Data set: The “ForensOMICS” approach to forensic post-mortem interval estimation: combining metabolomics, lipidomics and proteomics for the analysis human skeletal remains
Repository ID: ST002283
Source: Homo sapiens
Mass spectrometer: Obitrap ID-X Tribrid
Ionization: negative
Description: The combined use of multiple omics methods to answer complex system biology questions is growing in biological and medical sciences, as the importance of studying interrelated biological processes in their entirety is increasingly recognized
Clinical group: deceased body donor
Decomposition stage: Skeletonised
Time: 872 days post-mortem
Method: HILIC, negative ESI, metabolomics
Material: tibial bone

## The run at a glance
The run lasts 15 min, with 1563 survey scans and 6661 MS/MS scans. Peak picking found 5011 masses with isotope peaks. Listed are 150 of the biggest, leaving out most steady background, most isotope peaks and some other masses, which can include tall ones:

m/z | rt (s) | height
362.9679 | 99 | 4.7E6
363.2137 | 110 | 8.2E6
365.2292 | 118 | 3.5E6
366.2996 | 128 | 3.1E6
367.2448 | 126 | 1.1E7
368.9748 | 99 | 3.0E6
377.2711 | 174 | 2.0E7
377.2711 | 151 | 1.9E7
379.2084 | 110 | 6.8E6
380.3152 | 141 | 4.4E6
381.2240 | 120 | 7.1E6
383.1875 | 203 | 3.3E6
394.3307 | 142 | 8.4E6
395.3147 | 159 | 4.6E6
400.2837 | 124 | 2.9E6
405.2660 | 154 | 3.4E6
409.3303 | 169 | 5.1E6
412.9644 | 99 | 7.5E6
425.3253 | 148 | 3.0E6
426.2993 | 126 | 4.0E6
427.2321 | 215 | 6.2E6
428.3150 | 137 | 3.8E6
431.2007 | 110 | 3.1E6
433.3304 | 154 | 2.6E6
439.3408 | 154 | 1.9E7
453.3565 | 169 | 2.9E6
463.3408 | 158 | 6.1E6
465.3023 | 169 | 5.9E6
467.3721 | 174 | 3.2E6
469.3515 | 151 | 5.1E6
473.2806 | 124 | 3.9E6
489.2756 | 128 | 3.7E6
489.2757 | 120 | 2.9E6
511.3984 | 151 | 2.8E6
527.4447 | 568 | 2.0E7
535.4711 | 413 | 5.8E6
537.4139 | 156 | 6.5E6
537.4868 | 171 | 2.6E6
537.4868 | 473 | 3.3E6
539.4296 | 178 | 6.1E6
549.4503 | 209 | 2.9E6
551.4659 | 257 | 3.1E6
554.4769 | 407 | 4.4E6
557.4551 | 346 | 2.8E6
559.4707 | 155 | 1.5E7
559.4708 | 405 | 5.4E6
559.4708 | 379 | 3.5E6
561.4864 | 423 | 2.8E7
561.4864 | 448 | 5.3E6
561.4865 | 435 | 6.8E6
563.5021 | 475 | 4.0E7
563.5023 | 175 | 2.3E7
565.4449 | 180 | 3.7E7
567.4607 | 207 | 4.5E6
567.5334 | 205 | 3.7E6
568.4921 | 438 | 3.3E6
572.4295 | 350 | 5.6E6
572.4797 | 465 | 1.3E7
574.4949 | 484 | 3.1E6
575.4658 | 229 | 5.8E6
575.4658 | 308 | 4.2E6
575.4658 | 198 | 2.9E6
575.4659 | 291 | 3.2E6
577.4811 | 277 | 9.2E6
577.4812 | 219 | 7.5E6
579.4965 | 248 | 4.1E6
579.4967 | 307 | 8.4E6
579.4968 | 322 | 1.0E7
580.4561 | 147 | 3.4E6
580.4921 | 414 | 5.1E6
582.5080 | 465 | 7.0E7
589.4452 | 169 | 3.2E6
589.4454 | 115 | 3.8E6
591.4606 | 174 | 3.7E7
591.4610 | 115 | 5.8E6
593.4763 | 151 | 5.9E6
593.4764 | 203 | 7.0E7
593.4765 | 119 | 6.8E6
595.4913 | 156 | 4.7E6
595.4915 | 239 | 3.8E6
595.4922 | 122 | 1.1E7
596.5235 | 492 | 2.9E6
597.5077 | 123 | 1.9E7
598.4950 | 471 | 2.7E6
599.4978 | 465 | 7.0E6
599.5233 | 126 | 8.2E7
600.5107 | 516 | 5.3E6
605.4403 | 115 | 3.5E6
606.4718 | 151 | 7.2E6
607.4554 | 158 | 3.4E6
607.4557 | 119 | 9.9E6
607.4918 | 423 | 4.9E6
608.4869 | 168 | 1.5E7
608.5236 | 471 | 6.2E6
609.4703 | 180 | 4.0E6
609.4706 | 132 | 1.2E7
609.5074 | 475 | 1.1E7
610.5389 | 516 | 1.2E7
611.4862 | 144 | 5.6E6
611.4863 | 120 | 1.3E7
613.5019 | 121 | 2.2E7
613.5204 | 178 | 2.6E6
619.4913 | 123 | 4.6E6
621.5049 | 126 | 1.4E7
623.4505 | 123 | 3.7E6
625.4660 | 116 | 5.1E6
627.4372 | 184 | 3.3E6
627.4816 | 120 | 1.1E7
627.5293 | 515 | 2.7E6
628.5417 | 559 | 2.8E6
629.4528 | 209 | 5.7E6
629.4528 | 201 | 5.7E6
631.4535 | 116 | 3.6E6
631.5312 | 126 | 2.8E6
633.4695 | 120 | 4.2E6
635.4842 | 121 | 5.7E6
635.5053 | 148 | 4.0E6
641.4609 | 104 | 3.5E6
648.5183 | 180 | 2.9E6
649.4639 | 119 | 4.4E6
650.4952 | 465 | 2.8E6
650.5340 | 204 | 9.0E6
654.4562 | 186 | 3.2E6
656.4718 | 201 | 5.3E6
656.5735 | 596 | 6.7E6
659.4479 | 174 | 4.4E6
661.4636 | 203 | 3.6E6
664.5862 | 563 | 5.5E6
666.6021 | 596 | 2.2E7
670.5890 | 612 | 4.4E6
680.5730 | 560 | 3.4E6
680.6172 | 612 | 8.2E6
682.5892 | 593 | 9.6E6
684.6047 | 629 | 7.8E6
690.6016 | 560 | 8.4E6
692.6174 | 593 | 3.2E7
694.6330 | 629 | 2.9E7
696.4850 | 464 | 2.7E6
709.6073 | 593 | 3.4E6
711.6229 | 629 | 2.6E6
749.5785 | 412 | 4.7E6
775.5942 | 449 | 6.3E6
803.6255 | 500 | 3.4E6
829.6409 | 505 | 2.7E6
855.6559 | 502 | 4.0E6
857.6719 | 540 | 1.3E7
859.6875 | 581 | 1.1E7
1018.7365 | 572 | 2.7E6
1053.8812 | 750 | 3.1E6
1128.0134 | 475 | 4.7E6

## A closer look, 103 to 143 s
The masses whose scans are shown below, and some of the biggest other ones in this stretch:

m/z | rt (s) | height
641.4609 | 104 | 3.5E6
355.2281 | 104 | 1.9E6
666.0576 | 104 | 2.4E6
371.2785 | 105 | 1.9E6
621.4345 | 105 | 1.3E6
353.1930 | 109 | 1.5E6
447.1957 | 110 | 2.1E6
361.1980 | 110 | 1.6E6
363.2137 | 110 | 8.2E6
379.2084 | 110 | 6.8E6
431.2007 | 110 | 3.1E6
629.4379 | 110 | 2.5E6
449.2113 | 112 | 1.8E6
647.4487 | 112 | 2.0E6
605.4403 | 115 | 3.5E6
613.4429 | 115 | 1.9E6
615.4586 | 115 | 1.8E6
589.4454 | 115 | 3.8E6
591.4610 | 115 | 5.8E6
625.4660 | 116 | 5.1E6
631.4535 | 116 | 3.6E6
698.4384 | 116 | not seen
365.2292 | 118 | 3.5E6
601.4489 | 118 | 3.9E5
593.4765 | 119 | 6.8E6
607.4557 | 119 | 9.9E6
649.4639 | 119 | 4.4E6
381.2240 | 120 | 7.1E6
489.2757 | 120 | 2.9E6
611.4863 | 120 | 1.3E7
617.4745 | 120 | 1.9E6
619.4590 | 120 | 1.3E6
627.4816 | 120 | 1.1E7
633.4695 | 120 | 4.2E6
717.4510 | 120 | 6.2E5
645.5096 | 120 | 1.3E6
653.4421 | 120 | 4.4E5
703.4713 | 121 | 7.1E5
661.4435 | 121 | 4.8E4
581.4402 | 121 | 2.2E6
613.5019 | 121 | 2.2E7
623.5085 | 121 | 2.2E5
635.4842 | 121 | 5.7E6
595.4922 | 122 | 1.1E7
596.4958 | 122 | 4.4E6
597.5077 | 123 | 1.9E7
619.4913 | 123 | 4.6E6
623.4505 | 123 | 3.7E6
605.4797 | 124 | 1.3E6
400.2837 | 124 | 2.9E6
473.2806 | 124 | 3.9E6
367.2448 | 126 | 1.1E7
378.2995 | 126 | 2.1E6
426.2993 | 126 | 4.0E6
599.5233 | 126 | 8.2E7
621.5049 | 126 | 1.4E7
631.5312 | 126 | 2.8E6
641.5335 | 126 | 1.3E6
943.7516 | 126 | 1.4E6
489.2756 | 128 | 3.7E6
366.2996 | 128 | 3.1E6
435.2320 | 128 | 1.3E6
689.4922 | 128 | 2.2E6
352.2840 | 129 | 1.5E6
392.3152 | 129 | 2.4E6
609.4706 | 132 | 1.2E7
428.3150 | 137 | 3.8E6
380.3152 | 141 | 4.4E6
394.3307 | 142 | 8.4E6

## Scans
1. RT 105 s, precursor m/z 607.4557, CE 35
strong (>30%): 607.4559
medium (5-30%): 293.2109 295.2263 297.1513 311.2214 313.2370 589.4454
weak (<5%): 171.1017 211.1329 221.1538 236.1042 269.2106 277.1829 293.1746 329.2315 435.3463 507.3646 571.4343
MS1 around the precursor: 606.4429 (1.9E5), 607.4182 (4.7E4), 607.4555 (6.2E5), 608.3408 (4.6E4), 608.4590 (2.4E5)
Ion formula probably C36H63O7-. This spectrum alone may not be enough to confirm it. (p = 0.70).
Peaks:
m/z 171.1017 C9H15O3-
m/z 211.1329 C12H19O3-
m/z 221.1538 C14H21O2-
m/z 269.2106 C16H29O3-
m/z 293.1746 C17H25O4-
m/z 293.2109 C18H29O3-
m/z 295.2263 C18H31O3-
m/z 297.1513 C19H21O3-
m/z 311.2214 C18H31O4-
m/z 313.2370 C18H33O4-
m/z 329.2315 C18H33O5-
m/z 435.3463 C27H47O4-
m/z 507.3646 C30H51O6-
m/z 571.4343 C36H59O5- (2 H2O lost)
m/z 589.4454 C36H61O6- (H2O lost)
m/z 607.4559 precursor

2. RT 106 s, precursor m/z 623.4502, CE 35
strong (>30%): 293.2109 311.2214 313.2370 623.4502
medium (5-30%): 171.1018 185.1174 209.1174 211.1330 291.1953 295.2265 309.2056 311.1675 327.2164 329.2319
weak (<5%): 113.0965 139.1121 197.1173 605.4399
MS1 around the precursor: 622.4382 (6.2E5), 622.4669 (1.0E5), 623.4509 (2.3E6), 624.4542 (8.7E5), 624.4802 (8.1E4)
Ion formula probably C36H63O8-. (p = 0.84).
Peaks:
m/z 139.1121 C9H15O-
m/z 171.1018 C9H15O3-
m/z 185.1174 C10H17O3-
m/z 197.1173 C11H17O3-
m/z 209.1174 C12H17O3-
m/z 211.1330 C12H19O3-
m/z 291.1953 C18H27O3-
m/z 293.2109 C18H29O3-
m/z 295.2265 C18H31O3-
m/z 309.2056 C18H29O4-
m/z 311.1675 C13H27O8-
m/z 311.2214 C18H31O4-
m/z 313.2370 C18H33O4-
m/z 327.2164 C18H31O5-
m/z 329.2319 C18H33O5-
m/z 605.4399 C36H61O7- (H2O lost)
m/z 623.4502 precursor

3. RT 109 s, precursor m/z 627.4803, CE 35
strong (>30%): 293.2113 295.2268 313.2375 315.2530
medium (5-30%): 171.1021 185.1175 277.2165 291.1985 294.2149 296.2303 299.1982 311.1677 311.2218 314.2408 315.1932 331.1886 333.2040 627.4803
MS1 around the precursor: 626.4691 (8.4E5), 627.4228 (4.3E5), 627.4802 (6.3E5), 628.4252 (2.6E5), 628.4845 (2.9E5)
Possibly a dimer of the ion at 313.2375. Candidate ion formulas, none certain: C37H63N4O4- 0.09. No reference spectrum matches.

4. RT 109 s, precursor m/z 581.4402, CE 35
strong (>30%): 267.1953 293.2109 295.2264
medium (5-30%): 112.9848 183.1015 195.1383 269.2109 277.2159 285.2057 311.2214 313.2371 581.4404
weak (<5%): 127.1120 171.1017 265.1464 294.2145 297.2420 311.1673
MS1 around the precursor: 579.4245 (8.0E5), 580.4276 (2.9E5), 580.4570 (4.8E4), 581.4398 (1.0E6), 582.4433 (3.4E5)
Ion formula probably C34H61O7-. (p = 0.84).
Peaks:
m/z 171.1017 C9H15O3-
m/z 183.1015 C10H15O3-
m/z 195.1383 C12H19O2-
m/z 267.1953 C16H27O3-
m/z 269.2109 C16H29O3-
m/z 277.2159 C18H29O2-
m/z 285.2057 C16H29O4-
m/z 293.2109 C18H29O3-
m/z 295.2264 C18H31O3-
m/z 311.2214 C18H31O4-
m/z 313.2371 C18H33O4-
m/z 581.4404 precursor

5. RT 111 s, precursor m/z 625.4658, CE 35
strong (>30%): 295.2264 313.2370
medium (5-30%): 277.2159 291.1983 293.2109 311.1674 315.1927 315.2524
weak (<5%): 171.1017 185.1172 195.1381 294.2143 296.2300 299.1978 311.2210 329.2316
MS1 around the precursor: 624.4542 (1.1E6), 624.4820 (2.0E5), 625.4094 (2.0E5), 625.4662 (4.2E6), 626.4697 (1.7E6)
Ion formula probably C36H65O8-. Another ion of the same compound would help confirm this. (p = 0.64).
Peaks:
m/z 277.2159 C18H29O2-
m/z 291.1983 C18H27O3-
m/z 293.2109 C18H29O3-
m/z 295.2264 C18H31O3-
m/z 311.1674 C13H27O8-
m/z 313.2370 C18H33O4-
m/z 315.1927 C20H27O3-
m/z 315.2524 C18H35O4-

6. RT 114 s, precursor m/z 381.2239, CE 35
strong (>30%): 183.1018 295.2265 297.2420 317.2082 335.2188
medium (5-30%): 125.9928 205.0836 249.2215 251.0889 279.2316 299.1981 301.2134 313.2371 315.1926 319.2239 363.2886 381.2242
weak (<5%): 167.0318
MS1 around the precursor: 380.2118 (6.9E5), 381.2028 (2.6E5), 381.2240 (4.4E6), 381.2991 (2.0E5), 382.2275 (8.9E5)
Losses from the precursor: CH2O2 to 335.2188, CH2O2 + H2O to 317.2082. No formula scored well. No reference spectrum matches.

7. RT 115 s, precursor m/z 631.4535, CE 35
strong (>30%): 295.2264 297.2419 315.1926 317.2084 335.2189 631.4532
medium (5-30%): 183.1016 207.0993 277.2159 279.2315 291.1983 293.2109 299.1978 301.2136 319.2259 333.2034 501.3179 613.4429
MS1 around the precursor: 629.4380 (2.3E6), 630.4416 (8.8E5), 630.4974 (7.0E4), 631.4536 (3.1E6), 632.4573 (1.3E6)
Candidate ion formulas, none certain: C38H63O7- 0.64; C33H63N2O9- 0.25. If right, neutral C38H64O7, [M-H]-. If C38H63O7-: peaks explained: 613.4429 C38H61O6-, 501.3179 C30H45O6-, 335.2189 C20H31O4-, 333.2034 C20H29O4-, 319.2259 C20H31O3-, 317.2084 C20H29O3-, 315.1926 C20H27O3-, 301.2136 C20H29O2-, 299.1978 C20H27O2-, 297.2419 C18H33O3-, 295.2264 C18H31O3-, 293.2109 C18H29O3-, 291.1983 C18H27O3-, 279.2315 C18H31O2-, 277.2159 C18H29O2-, 183.1016 C10H15O3-. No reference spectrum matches.

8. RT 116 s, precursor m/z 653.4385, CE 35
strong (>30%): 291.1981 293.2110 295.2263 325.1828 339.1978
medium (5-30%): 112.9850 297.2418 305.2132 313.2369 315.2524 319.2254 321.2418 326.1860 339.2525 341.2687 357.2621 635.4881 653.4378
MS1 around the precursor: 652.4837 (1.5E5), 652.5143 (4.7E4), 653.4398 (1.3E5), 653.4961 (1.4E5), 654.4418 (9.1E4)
Candidate ion formulas, none certain: C40H61O7- 0.12. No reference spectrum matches. The spectrum may be mixed.

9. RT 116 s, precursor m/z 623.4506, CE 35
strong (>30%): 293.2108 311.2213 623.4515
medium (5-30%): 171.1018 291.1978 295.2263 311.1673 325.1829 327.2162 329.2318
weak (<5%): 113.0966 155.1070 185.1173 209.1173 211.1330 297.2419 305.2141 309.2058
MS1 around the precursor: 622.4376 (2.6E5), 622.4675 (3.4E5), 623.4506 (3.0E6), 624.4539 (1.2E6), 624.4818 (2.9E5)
Ion formula probably C36H63O8-. A better scan would help confirm this. (p = 0.82).
Peaks:
m/z 113.0966 C7H13O-
m/z 171.1018 C9H15O3-
m/z 185.1173 C10H17O3-
m/z 211.1330 C12H19O3-
m/z 291.1978 C18H27O3-
m/z 293.2108 C18H29O3-
m/z 295.2263 C18H31O3-
m/z 297.2419 C18H33O3-
m/z 311.1673 C13H27O8-
m/z 311.2213 C18H31O4-
m/z 327.2162 C18H31O5-
m/z 329.2318 C18H33O5-
m/z 623.4515 precursor

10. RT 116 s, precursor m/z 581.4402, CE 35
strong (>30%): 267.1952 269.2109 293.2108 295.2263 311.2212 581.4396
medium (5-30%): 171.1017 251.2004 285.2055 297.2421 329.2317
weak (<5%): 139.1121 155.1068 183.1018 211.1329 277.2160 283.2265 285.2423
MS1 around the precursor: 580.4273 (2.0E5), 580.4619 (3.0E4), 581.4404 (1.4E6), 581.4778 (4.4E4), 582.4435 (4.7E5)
Ion formula probably C34H61O7-. (p = 0.84).
Peaks:
m/z 139.1121 C9H15O-
m/z 171.1017 C9H15O3-
m/z 211.1329 C12H19O3-
m/z 251.2004 C16H27O2-
m/z 267.1952 C16H27O3-
m/z 269.2109 C16H29O3-
m/z 277.2160 C18H29O2-
m/z 283.2265 C17H31O3-
m/z 285.2055 C16H29O4-
m/z 285.2423 C17H33O3-
m/z 293.2108 C18H29O3-
m/z 295.2263 C18H31O3-
m/z 297.2421 C18H33O3-
m/z 311.2212 C18H31O4-
m/z 329.2317 C18H33O5-
m/z 581.4396 precursor

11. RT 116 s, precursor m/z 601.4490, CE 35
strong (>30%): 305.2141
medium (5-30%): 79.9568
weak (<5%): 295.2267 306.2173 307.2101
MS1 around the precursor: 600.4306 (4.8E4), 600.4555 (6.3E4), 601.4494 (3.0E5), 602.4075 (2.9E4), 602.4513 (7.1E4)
Candidate ion formulas, none certain: C34H65O6S- 0.10. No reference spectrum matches.

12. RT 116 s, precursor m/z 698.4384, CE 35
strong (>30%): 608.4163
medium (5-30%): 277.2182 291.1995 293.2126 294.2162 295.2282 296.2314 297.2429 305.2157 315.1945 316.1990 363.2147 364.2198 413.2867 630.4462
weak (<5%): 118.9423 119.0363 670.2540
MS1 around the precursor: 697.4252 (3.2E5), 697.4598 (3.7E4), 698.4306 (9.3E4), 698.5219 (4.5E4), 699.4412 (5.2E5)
Ion formula probably C33H60N7O9-. A better scan would help confirm this. (p = 0.75).
Peaks:
m/z 119.0363 C5H3N4-
m/z 277.2182 C18H29O2-
m/z 293.2126 C18H29O3-
m/z 295.2282 C18H31O3-
m/z 297.2429 C18H33O3-
m/z 305.2157 C13H29N4O4-
m/z 630.4462 C31H60N5O8- (C2N2O lost)

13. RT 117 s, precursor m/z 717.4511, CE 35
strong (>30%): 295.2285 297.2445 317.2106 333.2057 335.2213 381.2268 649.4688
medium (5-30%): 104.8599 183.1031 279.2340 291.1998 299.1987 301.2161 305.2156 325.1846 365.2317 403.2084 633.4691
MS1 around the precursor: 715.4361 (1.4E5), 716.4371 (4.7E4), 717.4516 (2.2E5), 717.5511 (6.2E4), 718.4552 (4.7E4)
Candidate ion formulas, none certain: C36H65N2O12- 0.11. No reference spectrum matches.

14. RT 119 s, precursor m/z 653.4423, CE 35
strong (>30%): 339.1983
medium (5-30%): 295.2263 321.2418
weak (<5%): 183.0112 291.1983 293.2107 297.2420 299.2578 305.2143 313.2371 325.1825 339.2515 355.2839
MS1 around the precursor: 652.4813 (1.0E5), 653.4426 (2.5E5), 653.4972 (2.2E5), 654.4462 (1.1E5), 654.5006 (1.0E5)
Candidate ion formulas, none certain: C37H65O7S- 0.10. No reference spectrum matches.

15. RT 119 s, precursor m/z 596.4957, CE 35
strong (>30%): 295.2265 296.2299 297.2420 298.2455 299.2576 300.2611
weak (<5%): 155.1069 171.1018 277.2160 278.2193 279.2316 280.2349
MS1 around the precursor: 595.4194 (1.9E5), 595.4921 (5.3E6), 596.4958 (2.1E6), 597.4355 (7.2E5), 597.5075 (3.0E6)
Ion formula probably C36H67O6-. The selected precursor is its M+1 isotope peak. (p = 0.90)

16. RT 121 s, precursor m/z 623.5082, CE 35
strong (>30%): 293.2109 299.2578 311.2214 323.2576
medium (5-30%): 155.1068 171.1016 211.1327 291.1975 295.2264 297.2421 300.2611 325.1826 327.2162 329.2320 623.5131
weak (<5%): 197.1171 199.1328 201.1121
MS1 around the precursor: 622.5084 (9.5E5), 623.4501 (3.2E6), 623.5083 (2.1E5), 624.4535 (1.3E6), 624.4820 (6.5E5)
Candidate ion formulas, none certain: C34H71O9- 0.16. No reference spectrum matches. The spectrum may be mixed.

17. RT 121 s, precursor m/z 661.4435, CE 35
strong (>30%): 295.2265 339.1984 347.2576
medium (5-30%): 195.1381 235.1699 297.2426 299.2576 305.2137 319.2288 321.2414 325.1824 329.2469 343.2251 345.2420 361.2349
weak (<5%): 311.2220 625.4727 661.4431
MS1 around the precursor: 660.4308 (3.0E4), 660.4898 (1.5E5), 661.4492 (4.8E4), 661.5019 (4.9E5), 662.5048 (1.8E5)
Candidate ion formulas, none certain: C42H61O6- 0.22. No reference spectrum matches. The spectrum may be mixed.

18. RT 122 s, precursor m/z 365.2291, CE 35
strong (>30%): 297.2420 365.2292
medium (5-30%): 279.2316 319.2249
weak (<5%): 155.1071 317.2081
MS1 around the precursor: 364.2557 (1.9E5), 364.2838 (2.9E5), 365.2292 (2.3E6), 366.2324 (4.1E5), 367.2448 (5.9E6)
No formula scored well. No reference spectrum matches.

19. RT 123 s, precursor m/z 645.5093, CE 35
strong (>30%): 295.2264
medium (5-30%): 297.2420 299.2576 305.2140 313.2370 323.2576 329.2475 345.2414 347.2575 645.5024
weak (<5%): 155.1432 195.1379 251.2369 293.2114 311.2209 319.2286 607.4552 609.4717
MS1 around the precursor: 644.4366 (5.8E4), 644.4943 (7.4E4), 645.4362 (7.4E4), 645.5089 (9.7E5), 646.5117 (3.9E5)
Candidate ion formulas, none certain: C40H69O6- 0.70. If right, neutral C40H70O6, [M-H]-. If C40H69O6-: fragments: 347.2575 C22H35O3-, 345.2414 C22H33O3-, 329.2475 C22H33O2-, 323.2576 C20H35O3-, 313.2370 C18H33O4-, 305.2140 C19H29O3-, 299.2576 C18H35O3-, 297.2420 C18H33O3-, 295.2264 C18H31O3-. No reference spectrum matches.

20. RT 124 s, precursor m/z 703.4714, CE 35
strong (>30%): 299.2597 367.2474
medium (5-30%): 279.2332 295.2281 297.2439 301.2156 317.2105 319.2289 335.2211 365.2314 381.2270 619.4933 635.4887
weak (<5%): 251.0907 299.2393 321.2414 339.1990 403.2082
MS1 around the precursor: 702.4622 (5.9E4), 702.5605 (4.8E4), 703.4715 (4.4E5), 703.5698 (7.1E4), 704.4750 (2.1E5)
Candidate ion formulas, none certain: C41H67O9- 0.18. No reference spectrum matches.

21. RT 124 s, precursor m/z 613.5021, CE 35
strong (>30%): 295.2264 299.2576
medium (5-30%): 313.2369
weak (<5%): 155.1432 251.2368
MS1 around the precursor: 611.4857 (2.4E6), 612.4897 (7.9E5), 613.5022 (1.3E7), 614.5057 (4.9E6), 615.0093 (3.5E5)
Ion formula probably C36H69O7-. Another ion of the same compound would help confirm this. (p = 0.50).
Peaks:
m/z 251.2368 C17H31O-
m/z 295.2264 C18H31O3-
m/z 299.2576 C18H35O3-
m/z 313.2369 C18H33O4-

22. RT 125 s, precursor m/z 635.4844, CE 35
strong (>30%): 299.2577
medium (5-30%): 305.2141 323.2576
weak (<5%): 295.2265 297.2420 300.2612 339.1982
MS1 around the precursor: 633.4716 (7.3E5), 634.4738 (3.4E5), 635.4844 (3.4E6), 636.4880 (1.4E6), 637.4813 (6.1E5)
Candidate ion formulas, none certain: C33H67N2O9- 0.31. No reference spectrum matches.

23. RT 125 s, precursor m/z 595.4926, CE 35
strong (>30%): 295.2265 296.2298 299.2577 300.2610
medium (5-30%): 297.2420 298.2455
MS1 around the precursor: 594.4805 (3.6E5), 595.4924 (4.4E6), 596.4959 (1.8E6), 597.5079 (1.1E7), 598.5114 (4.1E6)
Ion formula probably C36H67O6-. (p = 0.69).
Peaks:
m/z 295.2265 C18H31O3-
m/z 297.2420 C18H33O3-
m/z 299.2577 C18H35O3-

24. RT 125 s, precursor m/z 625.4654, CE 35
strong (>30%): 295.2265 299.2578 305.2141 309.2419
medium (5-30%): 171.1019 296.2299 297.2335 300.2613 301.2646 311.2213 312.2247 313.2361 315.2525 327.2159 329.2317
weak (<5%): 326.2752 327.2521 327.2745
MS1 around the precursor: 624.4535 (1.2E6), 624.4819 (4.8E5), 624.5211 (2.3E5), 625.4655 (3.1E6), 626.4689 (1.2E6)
C36H65O8-; most likely C36H66O8 as [M-H]-. No structure assigned. A better scan would help confirm this. (p = 0.90).
Peaks:
m/z 171.1019 C9H15O3-
m/z 295.2265 C18H31O3-
m/z 299.2578 C18H35O3-
m/z 309.2419 C19H33O3-
m/z 311.2213 C18H31O4-
m/z 313.2361 C18H33O4-
m/z 315.2525 C18H35O4-
m/z 327.2159 C18H31O5-
m/z 327.2521 C19H35O4-
m/z 329.2317 C18H33O5-

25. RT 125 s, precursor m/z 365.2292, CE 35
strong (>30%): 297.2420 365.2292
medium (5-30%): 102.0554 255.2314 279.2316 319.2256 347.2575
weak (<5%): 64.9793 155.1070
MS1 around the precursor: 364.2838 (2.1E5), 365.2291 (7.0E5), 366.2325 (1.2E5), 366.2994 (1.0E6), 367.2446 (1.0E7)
Losses from the precursor: CH2O2 to 319.2256. No formula scored well. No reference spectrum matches.

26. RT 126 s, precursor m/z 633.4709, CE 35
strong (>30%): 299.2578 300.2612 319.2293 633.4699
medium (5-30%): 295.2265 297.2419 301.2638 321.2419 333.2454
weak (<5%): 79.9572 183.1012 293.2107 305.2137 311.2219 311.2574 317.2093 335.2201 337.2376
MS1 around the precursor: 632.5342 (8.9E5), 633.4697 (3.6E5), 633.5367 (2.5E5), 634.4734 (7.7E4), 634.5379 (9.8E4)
No formula scored well. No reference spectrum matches.

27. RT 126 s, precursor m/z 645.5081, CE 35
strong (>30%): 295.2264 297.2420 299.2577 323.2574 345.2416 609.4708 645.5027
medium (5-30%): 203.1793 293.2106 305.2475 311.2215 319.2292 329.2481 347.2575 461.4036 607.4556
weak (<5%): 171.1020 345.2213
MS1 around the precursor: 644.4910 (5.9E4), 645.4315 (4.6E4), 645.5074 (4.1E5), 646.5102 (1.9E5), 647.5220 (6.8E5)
Candidate ion formulas, none certain: C40H69O6- 0.76. If right, neutral C40H70O6, [M-H]-. If C40H69O6-: fragment formulas: 347.2575 C22H35O3-, 345.2416 C22H33O3-, 345.2213 C25H29O-, 329.2481 C22H33O2-, 323.2574 C20H35O3-, 319.2292 C20H31O3-, 311.2215 C18H31O4-, 305.2475 C20H33O2-, 299.2577 C18H35O3-, 297.2420 C18H33O3-, 295.2264 C18H31O3-, 293.2106 C18H29O3-, 203.1793 C15H23-, 171.1020 C9H15O3-. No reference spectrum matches.

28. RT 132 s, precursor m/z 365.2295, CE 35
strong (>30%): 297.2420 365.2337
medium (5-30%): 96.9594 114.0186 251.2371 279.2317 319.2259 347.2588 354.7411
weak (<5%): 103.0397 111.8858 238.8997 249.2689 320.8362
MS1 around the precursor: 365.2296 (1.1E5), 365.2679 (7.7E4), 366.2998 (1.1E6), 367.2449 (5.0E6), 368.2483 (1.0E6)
Losses from the precursor: CH2O2 to 319.2259. Candidate ion formulas, none certain: C21H33O5- 0.19. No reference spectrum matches.

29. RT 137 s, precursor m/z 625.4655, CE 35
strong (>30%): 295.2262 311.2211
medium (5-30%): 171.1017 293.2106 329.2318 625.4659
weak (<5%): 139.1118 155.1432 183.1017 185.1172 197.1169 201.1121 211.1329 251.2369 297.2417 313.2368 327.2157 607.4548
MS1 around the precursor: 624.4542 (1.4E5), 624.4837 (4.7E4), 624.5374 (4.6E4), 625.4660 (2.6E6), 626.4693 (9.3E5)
C36H65O8-; most likely C36H66O8 as [M-H]-. No structure assigned. (p = 0.96).
Peaks:
m/z 171.1017 C9H15O3-
m/z 201.1121 C10H17O4-
m/z 211.1329 C12H19O3-
m/z 293.2106 C18H29O3-
m/z 295.2262 C18H31O3-
m/z 297.2417 C18H33O3-
m/z 311.2211 C18H31O4-
m/z 329.2318 C18H33O5-
m/z 625.4659 precursor

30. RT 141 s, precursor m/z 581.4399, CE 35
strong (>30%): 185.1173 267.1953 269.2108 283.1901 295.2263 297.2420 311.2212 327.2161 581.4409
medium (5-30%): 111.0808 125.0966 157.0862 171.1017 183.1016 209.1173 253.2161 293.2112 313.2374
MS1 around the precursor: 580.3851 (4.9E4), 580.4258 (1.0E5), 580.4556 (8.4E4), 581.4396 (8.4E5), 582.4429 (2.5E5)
Ion formula probably C34H61O7-. (p = 0.54).
Peaks:
m/z 111.0808 C7H11O-
m/z 125.0966 C8H13O-
m/z 157.0862 C8H13O3-
m/z 171.1017 C9H15O3-
m/z 183.1016 C10H15O3-
m/z 185.1173 C10H17O3-
m/z 209.1173 C12H17O3-
m/z 253.2161 C16H29O2-
m/z 267.1953 C16H27O3-
m/z 269.2108 C16H29O3-
m/z 283.1901 C16H27O4-
m/z 293.2112 C18H29O3-
m/z 295.2263 C18H31O3-
m/z 297.2420 C18H33O3-
m/z 311.2212 C18H31O4-
m/z 313.2374 C18H33O4-
m/z 327.2161 C18H31O5-
m/z 581.4409 precursor

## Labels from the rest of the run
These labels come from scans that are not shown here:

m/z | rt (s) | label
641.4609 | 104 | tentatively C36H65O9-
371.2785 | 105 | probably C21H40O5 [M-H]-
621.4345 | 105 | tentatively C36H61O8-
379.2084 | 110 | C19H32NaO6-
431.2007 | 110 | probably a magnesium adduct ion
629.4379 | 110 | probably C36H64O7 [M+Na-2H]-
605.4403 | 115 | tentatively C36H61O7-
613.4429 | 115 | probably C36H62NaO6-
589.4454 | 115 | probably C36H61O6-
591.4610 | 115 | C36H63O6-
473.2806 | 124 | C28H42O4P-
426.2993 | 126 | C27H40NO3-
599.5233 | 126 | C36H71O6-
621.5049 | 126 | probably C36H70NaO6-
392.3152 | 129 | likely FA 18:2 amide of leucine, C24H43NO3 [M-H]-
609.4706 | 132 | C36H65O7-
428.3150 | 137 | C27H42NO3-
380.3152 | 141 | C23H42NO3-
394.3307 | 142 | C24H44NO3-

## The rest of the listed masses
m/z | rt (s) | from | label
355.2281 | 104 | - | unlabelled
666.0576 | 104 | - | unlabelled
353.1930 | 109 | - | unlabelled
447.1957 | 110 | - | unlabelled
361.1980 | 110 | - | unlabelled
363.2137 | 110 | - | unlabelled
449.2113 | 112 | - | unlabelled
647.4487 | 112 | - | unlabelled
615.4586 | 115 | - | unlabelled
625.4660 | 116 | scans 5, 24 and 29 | probably C36H66O8 [M-H]-
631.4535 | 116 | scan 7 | unlabelled
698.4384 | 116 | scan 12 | tentatively C33H60N7O9- (not in the survey scan, so doubtful)
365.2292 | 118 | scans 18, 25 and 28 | unlabelled
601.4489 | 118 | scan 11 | unlabelled
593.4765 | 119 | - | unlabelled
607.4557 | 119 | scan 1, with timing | probably [M-H-H2O]- of the molecule that gives 625.4660 (C36H66O8)
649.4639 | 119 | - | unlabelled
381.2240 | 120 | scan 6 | unlabelled
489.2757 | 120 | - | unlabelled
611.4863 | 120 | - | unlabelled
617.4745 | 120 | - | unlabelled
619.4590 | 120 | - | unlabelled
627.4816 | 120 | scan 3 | unlabelled
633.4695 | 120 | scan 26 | unlabelled
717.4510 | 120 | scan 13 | unlabelled
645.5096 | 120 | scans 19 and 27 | unlabelled
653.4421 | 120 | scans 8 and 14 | unlabelled
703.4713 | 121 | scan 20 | unlabelled
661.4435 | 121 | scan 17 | unlabelled
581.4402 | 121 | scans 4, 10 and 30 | tentatively C34H61O7-
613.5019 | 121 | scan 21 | tentatively C36H69O7-
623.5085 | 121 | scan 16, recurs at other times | unlabelled (perhaps background, or a peak's tail)
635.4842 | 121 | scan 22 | unlabelled
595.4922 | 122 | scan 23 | tentatively C36H67O6-
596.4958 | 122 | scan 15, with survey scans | probably an isotope peak of 595.4922
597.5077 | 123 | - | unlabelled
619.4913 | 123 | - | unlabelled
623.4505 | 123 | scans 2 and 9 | tentatively C36H63O8-
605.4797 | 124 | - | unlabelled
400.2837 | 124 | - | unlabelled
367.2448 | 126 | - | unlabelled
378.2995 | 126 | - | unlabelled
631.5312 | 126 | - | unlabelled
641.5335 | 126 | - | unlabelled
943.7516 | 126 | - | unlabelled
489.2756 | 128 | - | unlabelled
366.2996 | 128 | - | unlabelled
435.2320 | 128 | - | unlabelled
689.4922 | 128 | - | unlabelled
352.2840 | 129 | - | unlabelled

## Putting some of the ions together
- At 116 s, 2 masses probably come from one molecule, C36H66O8: 625.4660 [M-H]- and 607.4557 [M-H-H2O]-.